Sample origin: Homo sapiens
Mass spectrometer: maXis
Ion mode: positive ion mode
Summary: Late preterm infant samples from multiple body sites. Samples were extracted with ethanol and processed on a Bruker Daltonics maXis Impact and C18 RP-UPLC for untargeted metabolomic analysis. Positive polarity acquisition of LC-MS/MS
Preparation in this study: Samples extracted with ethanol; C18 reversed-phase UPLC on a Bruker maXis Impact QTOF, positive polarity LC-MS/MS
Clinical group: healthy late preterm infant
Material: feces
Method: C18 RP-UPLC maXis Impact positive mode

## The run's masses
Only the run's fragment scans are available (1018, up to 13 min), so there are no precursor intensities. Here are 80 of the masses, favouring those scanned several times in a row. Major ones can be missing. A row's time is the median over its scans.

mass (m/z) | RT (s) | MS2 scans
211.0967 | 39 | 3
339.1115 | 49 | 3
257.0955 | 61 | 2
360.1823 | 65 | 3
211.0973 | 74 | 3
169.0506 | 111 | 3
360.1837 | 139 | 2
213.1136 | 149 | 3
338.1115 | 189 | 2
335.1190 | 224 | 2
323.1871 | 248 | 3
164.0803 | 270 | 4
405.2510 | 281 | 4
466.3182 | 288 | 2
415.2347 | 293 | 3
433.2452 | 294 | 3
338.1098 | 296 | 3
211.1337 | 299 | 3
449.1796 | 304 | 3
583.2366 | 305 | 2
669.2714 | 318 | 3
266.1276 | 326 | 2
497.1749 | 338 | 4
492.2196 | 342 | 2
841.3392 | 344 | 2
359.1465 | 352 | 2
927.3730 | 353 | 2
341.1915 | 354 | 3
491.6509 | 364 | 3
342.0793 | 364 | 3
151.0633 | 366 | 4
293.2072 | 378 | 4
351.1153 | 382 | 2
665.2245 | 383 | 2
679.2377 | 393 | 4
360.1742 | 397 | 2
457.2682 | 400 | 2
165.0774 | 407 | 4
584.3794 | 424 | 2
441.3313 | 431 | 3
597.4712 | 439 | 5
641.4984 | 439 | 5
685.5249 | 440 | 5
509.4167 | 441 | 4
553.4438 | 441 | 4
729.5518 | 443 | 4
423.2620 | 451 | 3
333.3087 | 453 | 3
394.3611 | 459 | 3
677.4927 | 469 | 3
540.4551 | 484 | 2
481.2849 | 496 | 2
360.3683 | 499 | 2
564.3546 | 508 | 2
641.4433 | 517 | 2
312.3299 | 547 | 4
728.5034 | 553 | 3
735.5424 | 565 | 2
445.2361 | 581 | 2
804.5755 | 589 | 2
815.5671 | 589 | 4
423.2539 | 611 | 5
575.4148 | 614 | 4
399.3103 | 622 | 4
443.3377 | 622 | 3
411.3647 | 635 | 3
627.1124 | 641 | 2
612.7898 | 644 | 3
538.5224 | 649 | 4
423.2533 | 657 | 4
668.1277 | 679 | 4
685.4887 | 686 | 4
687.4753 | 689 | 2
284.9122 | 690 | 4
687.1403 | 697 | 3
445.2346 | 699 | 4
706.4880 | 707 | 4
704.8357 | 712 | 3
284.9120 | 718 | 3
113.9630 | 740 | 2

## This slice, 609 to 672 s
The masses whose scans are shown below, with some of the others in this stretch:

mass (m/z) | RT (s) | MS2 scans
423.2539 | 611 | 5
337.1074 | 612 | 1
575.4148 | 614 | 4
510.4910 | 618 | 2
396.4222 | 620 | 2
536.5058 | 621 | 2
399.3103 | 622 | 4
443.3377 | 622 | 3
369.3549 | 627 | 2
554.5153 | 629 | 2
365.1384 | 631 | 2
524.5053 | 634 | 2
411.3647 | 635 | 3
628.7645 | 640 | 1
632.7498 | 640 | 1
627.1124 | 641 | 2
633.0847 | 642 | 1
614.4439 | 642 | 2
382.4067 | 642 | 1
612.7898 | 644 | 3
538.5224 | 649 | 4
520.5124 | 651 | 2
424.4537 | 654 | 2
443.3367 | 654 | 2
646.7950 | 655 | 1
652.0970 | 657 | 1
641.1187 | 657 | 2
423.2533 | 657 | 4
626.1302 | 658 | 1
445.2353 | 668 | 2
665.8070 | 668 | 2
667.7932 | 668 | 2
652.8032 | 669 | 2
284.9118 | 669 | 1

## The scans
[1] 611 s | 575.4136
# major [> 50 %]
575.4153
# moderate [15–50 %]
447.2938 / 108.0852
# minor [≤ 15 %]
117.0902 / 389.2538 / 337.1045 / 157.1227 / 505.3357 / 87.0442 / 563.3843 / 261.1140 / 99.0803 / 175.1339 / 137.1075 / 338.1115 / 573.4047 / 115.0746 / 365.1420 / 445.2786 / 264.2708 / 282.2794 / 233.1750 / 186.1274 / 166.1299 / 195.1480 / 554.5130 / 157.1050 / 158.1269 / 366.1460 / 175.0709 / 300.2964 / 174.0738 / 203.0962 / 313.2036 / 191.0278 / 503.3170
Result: Low-mass fragments fit 137.1075 C8H13N2+, 87.0442 C4H7O2+.

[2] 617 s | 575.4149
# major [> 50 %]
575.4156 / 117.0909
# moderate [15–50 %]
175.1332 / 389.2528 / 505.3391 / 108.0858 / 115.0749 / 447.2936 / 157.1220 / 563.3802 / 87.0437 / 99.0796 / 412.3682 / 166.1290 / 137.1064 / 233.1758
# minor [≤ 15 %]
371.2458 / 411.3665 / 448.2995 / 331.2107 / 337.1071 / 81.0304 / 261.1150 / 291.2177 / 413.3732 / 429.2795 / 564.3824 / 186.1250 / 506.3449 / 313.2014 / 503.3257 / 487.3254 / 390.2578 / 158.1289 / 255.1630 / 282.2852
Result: Low-mass fragments fit 158.1289 C7H16N3O+, 87.0437 C4H7O2+.

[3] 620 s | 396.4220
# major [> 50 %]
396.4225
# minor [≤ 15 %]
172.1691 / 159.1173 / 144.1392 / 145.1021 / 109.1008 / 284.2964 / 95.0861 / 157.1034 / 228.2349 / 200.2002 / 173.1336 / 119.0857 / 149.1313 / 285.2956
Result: Best ion formula, uncertain: C26H54NO+.

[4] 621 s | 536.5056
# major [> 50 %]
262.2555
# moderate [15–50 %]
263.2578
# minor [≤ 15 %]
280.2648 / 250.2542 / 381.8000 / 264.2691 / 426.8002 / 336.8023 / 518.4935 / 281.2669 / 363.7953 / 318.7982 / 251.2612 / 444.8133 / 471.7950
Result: Tentatively the lipid Cer 34:2;O2 (C34H65NO3, [M+H]+).
Peak assignments:
280.2648 C18H34NO+
264.2691 C18H34N+
262.2555 C18H32N+
250.2542 C17H32N+

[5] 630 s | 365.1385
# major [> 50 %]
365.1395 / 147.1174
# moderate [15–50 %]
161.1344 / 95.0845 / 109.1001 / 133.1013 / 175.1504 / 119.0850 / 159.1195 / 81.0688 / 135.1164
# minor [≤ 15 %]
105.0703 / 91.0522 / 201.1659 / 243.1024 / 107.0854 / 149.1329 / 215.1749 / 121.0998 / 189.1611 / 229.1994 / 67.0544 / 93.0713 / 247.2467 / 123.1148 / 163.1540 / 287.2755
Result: Best ion formula, uncertain: C20H22NaO5+.
Possible structures for C20H22O5 [M+Na]+ (probability):
14% Di(propylene glycol) dibenzoate, CC(COCC(C)OC(=O)c1ccccc1)OC(=O)c1ccccc1
4% (5-benzoyloxy-3-hydroxy-3-methylpentyl) benzoate, CC(O)(CCOC(=O)c1ccccc1)CCOC(=O)c1ccccc1
82% none of these
Peak assignments:
365.1395 precursor
243.1024 C15H15O3+ loss of C5H7NaO2
161.1344 C12H17+
149.1329 C11H17+
147.1174 C11H15+
135.1164 C10H15+
133.1013 C10H13+
119.0850 C9H11+
107.0854 C8H11+
105.0703 C8H9+
93.0713 C7H9+
67.0544 C5H7+

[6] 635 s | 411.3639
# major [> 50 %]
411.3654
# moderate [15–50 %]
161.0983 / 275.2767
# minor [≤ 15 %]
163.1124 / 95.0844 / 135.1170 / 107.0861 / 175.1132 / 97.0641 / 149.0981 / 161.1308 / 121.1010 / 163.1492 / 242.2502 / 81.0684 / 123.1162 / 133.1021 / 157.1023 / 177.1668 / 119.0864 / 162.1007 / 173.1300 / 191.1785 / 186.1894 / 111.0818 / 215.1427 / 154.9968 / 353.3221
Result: The ion is C29H47O+. A better scan would help confirm this.

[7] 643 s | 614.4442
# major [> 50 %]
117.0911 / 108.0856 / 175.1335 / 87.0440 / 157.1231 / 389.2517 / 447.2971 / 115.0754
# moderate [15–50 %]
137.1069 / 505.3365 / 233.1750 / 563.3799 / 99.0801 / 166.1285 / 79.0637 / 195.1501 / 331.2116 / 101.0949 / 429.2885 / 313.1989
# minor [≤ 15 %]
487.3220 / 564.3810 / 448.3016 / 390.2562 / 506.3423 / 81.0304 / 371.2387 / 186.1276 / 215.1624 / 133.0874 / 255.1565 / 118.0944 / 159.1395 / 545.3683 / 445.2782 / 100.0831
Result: Low-mass fragments fit 159.1395 C9H19O2+, 133.0874 C6H13O3+, 87.0440 C4H7O2+.

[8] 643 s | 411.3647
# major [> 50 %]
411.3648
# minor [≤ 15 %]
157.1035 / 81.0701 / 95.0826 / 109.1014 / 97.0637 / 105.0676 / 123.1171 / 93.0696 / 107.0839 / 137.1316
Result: The ion is C29H47O+. A better scan would help confirm this.

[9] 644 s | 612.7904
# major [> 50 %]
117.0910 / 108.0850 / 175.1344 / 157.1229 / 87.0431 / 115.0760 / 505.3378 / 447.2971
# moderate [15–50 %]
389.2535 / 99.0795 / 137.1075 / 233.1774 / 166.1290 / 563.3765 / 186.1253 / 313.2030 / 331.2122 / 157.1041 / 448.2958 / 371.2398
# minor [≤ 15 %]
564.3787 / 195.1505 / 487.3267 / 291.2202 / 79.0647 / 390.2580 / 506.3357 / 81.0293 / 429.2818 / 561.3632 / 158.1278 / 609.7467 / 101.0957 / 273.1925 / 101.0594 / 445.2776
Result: Low-mass fragments fit 137.1075 C8H13N2+.

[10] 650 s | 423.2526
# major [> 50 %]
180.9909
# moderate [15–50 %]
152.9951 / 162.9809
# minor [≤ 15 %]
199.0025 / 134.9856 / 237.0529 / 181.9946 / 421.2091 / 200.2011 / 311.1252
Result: Tentatively dibutyl 2-dibutoxyphosphorylbutanedioate, CCCCOC(=O)CC(C(=O)OCCCC)P(=O)(OCCCC)OCCCC (C20H39O7P, [M+H]+). Likely class: Organic phosphonic acids and derivatives.
Possible structures for C20H39O7P [M+H]+ (probability):
64% dibutyl 2-dibutoxyphosphorylbutanedioate, CCCCOC(=O)CC(C(=O)OCCCC)P(=O)(OCCCC)OCCCC
36% none of these
Peak assignments:
237.0529 C8H14O6P+ loss of C12H26O
180.9909 C4H6O6P+
162.9809 C4H4O5P+
152.9951 C3H6O5P+
134.9856 C3H4O4P+

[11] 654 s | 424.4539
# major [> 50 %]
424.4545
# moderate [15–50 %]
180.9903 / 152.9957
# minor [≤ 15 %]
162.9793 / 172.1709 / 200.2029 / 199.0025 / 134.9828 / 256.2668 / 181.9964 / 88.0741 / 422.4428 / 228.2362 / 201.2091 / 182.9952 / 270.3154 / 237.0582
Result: The ion is C28H58NO+. A better scan would help confirm this.

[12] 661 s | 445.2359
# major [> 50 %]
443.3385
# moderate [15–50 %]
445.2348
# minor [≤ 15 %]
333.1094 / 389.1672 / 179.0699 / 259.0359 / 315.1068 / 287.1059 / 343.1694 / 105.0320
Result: The ion is C20H39NaO7P+. This ion alone may not settle the call. Some main peaks are unassigned, so the spectrum may be mixed.

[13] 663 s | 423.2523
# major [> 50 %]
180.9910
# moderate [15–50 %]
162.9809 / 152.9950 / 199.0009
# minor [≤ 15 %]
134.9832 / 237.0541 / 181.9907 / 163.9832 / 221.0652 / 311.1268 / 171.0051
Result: Tentatively dibutyl 2-dibutoxyphosphorylbutanedioate, CCCCOC(=O)CC(C(=O)OCCCC)P(=O)(OCCCC)OCCCC (C20H39O7P, [M+H]+). Likely class: Organic phosphonic acids and derivatives.
Possible structures for C20H39O7P [M+H]+ (probability):
64% dibutyl 2-dibutoxyphosphorylbutanedioate, CCCCOC(=O)CC(C(=O)OCCCC)P(=O)(OCCCC)OCCCC
36% none of these
Peak assignments:
237.0541 C8H14O6P+ loss of C12H26O
199.0009 C4H8O7P+
180.9910 C4H6O6P+
162.9809 C4H4O5P+
152.9950 C3H6O5P+

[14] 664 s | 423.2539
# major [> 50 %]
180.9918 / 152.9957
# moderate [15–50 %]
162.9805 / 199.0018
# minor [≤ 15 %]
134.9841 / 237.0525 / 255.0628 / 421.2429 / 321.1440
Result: Tentatively dibutyl 2-dibutoxyphosphorylbutanedioate, CCCCOC(=O)CC(C(=O)OCCCC)P(=O)(OCCCC)OCCCC (C20H39O7P, [M+H]+). Likely class: Organic phosphonic acids and derivatives.
Possible structures for C20H39O7P [M+H]+ (probability):
63% dibutyl 2-dibutoxyphosphorylbutanedioate, CCCCOC(=O)CC(C(=O)OCCCC)P(=O)(OCCCC)OCCCC
37% none of these
Peak assignments:
255.0628 C8H16O7P+ loss of C12H24
237.0525 C8H14O6P+ loss of C12H26O
199.0018 C4H8O7P+
180.9918 C4H6O6P+
162.9805 C4H4O5P+
152.9957 C3H6O5P+
134.9841 C3H4O4P+

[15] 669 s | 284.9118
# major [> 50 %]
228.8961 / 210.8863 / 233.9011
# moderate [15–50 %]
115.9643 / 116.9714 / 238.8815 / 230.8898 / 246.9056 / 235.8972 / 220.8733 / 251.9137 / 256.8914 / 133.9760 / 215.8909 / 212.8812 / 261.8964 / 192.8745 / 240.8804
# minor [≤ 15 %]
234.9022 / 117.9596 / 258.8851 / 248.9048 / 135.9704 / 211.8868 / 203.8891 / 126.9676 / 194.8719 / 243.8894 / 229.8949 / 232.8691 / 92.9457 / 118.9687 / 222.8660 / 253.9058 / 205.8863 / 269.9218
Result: Reads as inorganic or metal-containing ion.

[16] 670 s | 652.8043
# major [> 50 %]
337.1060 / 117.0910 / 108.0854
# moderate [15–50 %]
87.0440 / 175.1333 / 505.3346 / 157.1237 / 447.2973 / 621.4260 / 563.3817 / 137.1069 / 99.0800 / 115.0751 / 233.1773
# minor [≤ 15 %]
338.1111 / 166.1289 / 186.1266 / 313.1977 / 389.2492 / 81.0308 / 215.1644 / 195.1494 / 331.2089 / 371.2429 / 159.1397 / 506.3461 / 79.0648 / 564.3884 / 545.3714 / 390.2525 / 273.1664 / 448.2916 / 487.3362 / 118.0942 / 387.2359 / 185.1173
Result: Low-mass fragments fit 159.1397 C9H19O2+, 157.1237 C9H17O2+, 87.0440 C4H7O2+.

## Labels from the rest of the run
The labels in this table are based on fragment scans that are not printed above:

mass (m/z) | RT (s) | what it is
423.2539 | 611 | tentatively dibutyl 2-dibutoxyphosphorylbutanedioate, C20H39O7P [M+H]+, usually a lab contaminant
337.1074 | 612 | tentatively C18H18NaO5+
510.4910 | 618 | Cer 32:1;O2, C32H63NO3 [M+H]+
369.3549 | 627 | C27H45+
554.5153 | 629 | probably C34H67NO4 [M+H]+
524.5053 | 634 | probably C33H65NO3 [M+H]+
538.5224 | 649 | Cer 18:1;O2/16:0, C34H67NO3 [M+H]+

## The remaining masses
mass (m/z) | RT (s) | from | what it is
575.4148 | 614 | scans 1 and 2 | unlabelled
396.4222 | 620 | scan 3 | tentatively C26H54NO+
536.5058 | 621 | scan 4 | tentatively Cer 34:2;O2, C34H65NO3 [M+H]+
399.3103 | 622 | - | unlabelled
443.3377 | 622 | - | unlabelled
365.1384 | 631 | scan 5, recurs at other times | tentatively C20H22NaO5+ (perhaps background, or a peak's tail)
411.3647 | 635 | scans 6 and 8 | probably C29H47O+
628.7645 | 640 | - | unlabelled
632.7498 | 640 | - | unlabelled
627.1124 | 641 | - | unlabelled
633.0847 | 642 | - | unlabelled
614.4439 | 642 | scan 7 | unlabelled
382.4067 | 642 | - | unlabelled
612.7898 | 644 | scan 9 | unlabelled
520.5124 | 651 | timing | probably [M+H-H2O]+ of the molecule that gives 538.5224 (Cer 18:1;O2/16:0)
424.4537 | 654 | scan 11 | probably C28H58NO+
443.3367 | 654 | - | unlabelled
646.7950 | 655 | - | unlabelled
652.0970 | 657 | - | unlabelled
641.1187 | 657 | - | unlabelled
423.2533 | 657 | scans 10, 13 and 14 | tentatively dibutyl 2-dibutoxyphosphorylbutanedioate, C20H39O7P [M+H]+, usually a lab contaminant
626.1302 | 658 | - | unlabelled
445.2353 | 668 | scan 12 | probably C20H39NaO7P+ (the spectrum may be mixed)
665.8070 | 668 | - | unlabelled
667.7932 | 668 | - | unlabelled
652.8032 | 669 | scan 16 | unlabelled
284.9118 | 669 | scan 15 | probably an inorganic or metal-containing ion

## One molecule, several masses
- At 649 s, 2 masses probably come from one molecule, Cer 18:1;O2/16:0 (C34H67NO3): 538.5224 [M+H]+ and 520.5124 [M+H-H2O]+.